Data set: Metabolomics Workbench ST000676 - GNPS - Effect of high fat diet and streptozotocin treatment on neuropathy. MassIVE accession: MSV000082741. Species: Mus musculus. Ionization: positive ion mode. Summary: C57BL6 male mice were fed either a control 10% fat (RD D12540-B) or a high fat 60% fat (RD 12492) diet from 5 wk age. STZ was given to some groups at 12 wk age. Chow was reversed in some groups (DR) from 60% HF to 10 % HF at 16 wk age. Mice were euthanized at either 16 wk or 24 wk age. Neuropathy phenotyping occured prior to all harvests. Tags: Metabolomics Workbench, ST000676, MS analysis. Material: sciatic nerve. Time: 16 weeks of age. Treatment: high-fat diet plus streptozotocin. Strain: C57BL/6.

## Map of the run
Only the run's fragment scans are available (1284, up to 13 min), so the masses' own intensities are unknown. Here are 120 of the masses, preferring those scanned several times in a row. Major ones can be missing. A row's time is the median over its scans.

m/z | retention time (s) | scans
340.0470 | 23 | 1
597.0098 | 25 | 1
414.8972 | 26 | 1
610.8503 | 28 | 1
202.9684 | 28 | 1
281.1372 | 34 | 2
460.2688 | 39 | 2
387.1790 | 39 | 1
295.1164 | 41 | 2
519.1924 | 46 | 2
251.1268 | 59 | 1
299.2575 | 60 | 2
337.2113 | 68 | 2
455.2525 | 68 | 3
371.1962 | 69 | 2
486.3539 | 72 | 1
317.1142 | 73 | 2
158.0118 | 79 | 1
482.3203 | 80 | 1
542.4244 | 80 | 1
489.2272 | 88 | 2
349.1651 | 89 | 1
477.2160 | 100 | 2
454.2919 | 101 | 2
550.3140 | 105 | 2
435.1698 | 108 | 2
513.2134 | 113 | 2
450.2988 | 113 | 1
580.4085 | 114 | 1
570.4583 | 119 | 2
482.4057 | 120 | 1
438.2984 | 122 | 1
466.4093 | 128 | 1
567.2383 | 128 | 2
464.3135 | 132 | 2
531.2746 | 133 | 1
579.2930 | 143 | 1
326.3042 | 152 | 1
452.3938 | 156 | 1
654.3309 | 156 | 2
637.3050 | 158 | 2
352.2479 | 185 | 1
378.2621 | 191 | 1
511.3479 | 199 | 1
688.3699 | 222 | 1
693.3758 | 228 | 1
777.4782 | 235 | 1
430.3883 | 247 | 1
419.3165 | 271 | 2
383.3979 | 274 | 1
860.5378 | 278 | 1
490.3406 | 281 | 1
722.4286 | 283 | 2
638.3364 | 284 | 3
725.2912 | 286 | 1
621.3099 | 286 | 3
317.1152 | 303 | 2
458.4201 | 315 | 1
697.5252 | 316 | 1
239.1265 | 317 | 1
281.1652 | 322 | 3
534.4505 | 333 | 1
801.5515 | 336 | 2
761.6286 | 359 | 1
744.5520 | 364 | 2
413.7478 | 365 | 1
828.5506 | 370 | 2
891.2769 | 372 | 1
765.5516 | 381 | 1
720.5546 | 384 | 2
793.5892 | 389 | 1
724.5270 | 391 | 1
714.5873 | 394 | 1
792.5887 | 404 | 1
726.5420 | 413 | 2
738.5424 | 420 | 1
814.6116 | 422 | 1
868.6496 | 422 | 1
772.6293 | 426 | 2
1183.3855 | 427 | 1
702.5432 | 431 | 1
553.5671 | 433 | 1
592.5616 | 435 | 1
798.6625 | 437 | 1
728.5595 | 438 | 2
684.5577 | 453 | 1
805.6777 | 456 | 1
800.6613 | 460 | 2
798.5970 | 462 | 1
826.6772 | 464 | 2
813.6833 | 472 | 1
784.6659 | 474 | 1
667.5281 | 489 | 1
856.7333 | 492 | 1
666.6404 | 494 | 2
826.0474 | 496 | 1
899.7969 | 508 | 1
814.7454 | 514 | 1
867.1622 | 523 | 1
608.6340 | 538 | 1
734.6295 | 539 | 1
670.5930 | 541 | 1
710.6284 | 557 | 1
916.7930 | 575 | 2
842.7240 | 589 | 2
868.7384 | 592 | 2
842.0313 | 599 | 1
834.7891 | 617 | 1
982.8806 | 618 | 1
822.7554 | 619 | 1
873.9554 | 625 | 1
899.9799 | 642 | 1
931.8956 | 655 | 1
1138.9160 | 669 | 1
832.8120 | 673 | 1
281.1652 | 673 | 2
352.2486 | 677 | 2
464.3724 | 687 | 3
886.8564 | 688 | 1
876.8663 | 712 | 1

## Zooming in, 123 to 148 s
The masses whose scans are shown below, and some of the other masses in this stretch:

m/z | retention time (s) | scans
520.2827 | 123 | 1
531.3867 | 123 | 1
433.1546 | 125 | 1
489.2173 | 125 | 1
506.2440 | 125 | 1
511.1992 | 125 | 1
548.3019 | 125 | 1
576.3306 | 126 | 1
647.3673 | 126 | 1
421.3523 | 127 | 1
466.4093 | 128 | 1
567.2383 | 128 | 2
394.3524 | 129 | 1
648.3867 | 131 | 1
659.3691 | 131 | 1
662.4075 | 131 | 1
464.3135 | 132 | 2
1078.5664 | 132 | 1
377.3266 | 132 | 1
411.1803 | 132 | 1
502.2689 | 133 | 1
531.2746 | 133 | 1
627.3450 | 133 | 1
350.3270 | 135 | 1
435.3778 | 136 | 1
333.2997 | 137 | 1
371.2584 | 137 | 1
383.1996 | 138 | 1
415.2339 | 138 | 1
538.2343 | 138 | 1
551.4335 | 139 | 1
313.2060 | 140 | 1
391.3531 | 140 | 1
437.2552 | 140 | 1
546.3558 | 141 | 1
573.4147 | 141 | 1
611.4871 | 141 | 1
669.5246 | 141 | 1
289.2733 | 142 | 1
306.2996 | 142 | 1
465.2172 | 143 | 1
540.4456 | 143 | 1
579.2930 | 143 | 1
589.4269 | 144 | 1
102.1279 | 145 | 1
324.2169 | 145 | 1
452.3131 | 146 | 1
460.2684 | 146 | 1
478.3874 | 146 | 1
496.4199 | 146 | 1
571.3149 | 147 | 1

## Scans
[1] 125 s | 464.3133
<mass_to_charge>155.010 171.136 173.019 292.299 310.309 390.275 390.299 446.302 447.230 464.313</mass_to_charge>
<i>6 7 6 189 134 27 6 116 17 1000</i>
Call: [M+H]+ of LPE O-18:2, C23H46NO6P.
Peak assignments:
- m/z 464.313 precursor
- m/z 446.302 C23H45NO5P+ (H2O lost)
- m/z 390.275 C20H41NO4P+ (C3H6O2 lost)
- m/z 310.309 C20H40NO+ (C3H7O5P lost)
- m/z 292.299 C20H38N+ (C3H9O6P lost)

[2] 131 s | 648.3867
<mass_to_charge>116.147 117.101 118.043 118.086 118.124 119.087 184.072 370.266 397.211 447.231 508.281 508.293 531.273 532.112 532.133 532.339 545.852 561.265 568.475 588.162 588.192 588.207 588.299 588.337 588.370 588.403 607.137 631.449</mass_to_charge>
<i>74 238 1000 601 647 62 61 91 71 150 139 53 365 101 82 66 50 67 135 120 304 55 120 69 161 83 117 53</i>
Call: Low-mass fragments fit 118.086 C5H12NO2+, 117.101 C5H13N2O+.

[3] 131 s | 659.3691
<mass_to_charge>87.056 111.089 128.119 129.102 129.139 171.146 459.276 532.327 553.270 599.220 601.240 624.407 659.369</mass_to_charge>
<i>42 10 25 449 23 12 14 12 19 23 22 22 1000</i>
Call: Low-mass fragments fit 129.139 C7H17N2+, 87.056 C3H7N2O+.

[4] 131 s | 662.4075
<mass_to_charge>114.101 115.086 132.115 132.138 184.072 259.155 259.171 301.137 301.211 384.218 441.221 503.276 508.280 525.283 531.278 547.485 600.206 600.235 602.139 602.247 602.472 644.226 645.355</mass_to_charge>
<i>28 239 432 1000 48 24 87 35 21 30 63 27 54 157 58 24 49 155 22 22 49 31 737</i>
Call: Low-mass fragments fit 132.138 C7H18NO+, 115.086 C5H11N2O+.

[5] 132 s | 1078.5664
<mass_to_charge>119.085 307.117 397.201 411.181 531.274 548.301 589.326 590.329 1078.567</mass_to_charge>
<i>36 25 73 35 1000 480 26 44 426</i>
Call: Tentative composition C66H80NO12+. Another ion of the same compound would help confirm this. Much of the strong signal is not assigned to this ion.

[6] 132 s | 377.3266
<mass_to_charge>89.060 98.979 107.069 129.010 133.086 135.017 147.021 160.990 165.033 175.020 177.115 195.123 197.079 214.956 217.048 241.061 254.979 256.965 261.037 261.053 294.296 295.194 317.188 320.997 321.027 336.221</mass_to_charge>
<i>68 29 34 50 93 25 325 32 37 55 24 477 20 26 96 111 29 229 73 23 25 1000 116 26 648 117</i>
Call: Tentative composition C21H45O5+. This scan alone may not settle the call.

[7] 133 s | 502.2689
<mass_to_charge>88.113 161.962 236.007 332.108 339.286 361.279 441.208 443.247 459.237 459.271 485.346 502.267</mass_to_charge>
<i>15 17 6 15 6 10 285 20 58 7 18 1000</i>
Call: Elutes with scan 1, and the two masses fit one molecule, C23H46NO6P, as [M+H]+ there and [M+K]+ here. The ion is then C23H46KNO6P+.

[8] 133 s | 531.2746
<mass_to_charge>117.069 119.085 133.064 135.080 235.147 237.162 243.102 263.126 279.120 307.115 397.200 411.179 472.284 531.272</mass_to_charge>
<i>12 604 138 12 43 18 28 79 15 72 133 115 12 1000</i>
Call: Tentative composition C33H39O6+. Another ion of the same compound would help confirm this.
Peak assignments:
- m/z 531.272 precursor
- m/z 411.179 C24H27O6+ (C9H12 lost)
- m/z 397.200 C24H29O5+ (C9H10O lost)
- m/z 263.126 C15H19O4+
- m/z 243.102 C15H15O3+
- m/z 235.147 C18H19+
- m/z 133.064 C9H9O+
- m/z 119.085 C9H11+

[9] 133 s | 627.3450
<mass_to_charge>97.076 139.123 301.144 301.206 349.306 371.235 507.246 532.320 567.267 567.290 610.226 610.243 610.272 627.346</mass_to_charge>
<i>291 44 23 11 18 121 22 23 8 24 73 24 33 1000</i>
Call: Low-mass fragments fit 139.123 C8H15N2+, 97.076 C5H9N2+.

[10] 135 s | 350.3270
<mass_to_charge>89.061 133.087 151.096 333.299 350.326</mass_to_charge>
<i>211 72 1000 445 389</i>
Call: Tentatively 2-[2-(2-tridecoxyethoxy)ethoxy]ethanol, CCCCCCCCCCCCCOCCOCCOCCO or a related isomer (C19H40O4, [M+NH4]+).
Peak assignments:
- m/z 350.326 precursor
- m/z 333.299 C19H41O4+ (NH3 lost)
- m/z 151.096 C6H15O4+ (C13H29N lost)

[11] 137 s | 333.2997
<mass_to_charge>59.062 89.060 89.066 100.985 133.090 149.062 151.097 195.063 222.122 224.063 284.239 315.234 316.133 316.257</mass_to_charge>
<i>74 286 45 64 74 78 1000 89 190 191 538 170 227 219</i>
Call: Elutes with scan 10, and together they fit one molecule, C19H40O4, as [M+NH4]+ there and [M+H]+ here. So this ion is probably C19H41O4+.

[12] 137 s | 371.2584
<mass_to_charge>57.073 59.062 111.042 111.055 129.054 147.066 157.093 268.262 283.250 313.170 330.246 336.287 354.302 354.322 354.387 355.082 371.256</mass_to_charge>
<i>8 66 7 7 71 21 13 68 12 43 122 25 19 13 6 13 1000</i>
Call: Elutes with scan 10, and the two masses fit one molecule, C19H40O4, as [M+NH4]+ there and [M+K]+ here. Without that clue: Tentative composition C24H35O3+. The call may need more than this one scan.

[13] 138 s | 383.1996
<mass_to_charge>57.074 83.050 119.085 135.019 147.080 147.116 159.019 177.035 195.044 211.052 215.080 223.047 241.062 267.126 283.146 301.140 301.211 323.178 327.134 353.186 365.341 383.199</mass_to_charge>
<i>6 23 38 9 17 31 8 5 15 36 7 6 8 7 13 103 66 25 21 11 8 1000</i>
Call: Mass differences fit C2H4O2 to 323.178. Low-mass fragments fit 147.116 C11H15+, 119.085 C9H11+.

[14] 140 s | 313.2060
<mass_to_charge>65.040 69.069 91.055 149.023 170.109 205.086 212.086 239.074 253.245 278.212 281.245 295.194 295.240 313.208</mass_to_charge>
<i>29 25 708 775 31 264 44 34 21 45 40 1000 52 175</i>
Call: Mass differences fit H2O to 295.194. Low-mass fragments fit 91.055 C7H7+.

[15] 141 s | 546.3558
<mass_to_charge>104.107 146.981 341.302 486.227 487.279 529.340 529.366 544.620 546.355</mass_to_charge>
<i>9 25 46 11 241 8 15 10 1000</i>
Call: Likely the lipid LPC 18:0 (C26H54NO7P, [M+Na]+).
Peak assignments:
- m/z 546.355 precursor
- m/z 487.279 C23H45NaO7P+ (C3H9N lost)
- m/z 146.981 C2H5NaO4P+

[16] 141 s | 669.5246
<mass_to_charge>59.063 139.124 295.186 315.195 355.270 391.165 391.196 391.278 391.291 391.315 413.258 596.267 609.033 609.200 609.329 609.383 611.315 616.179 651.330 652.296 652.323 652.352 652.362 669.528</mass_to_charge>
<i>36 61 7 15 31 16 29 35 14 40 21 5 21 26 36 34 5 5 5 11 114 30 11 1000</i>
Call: Tentative composition C34H73N2O10+. Another ion of the same compound would help confirm this.

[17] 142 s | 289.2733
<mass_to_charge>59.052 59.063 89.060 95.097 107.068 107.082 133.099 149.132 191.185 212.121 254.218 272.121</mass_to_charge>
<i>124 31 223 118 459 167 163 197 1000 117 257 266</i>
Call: Tentative composition C17H37O3+. This scan alone may not settle the call.

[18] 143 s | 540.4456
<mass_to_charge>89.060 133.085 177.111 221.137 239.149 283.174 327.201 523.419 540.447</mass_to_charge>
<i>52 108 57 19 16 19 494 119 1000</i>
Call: C28H62NO8+; most likely C28H58O8 as [M+NH4]+. No structure assigned.
Peak assignments:
- m/z 540.447 precursor
- m/z 523.419 C28H59O8+ (NH3 lost)
- m/z 327.201 C14H31O8+
Chance of each structure for C28H58O8 [M+NH4]+:
- CCCCCCCCCCCCCCOCCOCCOCCOCCOCCOCCOCCO (26%)
- CCCCCCCCCCCCC(C)OCCOCCOCCOCCOCCOCCOCCO (in silico) (6%)
- other (68%)

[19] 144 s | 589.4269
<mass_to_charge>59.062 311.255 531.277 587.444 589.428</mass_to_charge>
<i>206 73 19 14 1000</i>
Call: Tentative composition C30H62NaO9+. Another ion of the same compound would help confirm this.

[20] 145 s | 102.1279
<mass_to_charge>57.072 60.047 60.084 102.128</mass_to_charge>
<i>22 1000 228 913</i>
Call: Tentative composition C6H16N+.

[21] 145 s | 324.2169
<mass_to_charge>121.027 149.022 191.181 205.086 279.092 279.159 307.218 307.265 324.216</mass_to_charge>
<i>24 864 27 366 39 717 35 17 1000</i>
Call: Ion formula C18H30NO4+; adduct and structure open. This scan alone may not settle the call.
Peak assignments:
- m/z 324.216 precursor
- m/z 279.159 C16H23O4+ (C2H7N lost)
- m/z 149.022 C8H5O3+

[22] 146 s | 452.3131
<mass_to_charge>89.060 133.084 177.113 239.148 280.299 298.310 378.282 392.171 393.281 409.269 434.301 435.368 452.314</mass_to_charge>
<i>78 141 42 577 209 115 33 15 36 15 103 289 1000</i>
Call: Tentative composition C22H47NO6P+. This scan alone may not settle the call.

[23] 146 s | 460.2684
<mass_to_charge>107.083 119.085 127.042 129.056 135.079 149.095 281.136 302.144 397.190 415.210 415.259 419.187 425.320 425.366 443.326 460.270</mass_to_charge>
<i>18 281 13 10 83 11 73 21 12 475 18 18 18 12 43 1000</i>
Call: Tentative composition C26H38NO6+.
Peak assignments:
- m/z 460.270 precursor
- m/z 415.210 C24H31O6+ (C2H7N lost)
- m/z 281.136 C15H21O5+ (C11H17NO lost)
- m/z 119.085 C9H11+

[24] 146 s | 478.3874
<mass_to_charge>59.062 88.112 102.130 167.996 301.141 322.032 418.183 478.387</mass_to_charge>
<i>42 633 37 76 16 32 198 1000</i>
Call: Ion formula C29H52NO4+; adduct and structure open. This scan alone may not settle the call.
Peak assignments:
- m/z 478.387 precursor
- m/z 88.112 C5H14N+

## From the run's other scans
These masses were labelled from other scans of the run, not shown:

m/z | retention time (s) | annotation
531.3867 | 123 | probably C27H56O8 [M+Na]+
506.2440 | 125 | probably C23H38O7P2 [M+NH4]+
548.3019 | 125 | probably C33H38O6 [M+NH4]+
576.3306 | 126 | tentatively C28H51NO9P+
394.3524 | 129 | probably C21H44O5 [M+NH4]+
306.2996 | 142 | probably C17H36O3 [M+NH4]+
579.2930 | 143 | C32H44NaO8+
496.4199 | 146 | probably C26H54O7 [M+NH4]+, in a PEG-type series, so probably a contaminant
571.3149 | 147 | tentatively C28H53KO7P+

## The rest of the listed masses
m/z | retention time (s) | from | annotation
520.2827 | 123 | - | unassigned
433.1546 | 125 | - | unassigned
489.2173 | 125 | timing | probably [M+H]+ of the molecule that gives 506.2440 (C23H38O7P2)
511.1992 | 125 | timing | probably [M+Na]+ of the molecule that gives 506.2440 (C23H38O7P2)
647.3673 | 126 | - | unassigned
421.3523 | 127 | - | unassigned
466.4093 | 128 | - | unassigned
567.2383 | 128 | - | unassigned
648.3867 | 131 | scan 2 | unassigned
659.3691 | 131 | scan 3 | unassigned
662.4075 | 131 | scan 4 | unassigned
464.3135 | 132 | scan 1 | LPE O-18:2, C23H46NO6P [M+H]+
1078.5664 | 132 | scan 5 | tentatively C66H80NO12+ (the spectrum may be mixed)
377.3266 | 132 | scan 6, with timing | probably [M+H]+ of the molecule that gives 394.3524 (C21H44O5)
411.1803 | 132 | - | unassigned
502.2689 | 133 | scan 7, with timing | probably [M+K]+ of the molecule that gives 464.3135 (LPE O-18:2)
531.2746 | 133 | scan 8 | tentatively C33H39O6+
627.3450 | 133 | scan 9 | unassigned
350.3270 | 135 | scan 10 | tentatively 2-[2-(2-tridecoxyethoxy)ethoxy]ethanol or an isomer, C19H40O4 [M+NH4]+, usually a lab contaminant
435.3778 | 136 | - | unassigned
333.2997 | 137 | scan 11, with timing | probably [M+H]+ of the molecule that gives 350.3270 (tentatively 2-[2-(2-tridecoxyethoxy)ethoxy]ethanol or an isomer), usually a lab contaminant
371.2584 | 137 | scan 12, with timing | tentatively C24H35O3+, though it may just be [M+K]+ of the molecule that gives 350.3270 (tentatively 2-[2-(2-tridecoxyethoxy)ethoxy]ethanol or an isomer), usually a lab contaminant
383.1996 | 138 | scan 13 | unassigned
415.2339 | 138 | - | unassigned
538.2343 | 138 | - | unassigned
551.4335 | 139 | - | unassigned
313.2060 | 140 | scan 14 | unassigned
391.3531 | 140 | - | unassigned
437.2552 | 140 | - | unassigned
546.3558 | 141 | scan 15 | likely LPC 18:0, C26H54NO7P [M+Na]+
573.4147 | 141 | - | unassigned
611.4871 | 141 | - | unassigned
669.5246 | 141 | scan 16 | tentatively C34H73N2O10+
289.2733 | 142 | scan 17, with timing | probably [M+H]+ of the molecule that gives 306.2996 (C17H36O3)
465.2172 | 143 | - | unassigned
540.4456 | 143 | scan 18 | probably C28H58O8 [M+NH4]+, in a PEG-type series, so probably a contaminant
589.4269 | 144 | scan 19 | tentatively C30H62NaO9+
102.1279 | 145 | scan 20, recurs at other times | tentatively C6H16N+ (perhaps background, or a peak's tail)
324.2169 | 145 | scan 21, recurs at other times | probably C18H30NO4+ (perhaps background, or a peak's tail)
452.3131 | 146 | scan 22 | tentatively C22H47NO6P+
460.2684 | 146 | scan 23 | tentatively C26H38NO6+
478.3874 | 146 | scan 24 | probably C29H52NO4+

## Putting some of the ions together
- At 125 s, 3 masses probably come from one molecule, C23H38O7P2: 506.2440 [M+NH4]+, 489.2173 [M+H]+ and 511.1992 [M+Na]+.
- At 129 s, 2 masses probably come from one molecule, C21H44O5: 394.3524 [M+NH4]+ and 377.3266 [M+H]+.
- At 132 s, 2 masses probably come from one molecule, LPE O-18:2 (C23H46NO6P): 464.3135 [M+H]+ and 502.2689 [M+K]+.
- At 135 s, 2 masses probably come from one molecule, tentatively 2-[2-(2-tridecoxyethoxy)ethoxy]ethanol or an isomer (C19H40O4), usually a lab contaminant: 350.3270 [M+NH4]+ and 333.2997 [M+H]+.
- At 142 s, 2 masses probably come from one molecule, C17H36O3: 306.2996 [M+NH4]+ and 289.2733 [M+H]+.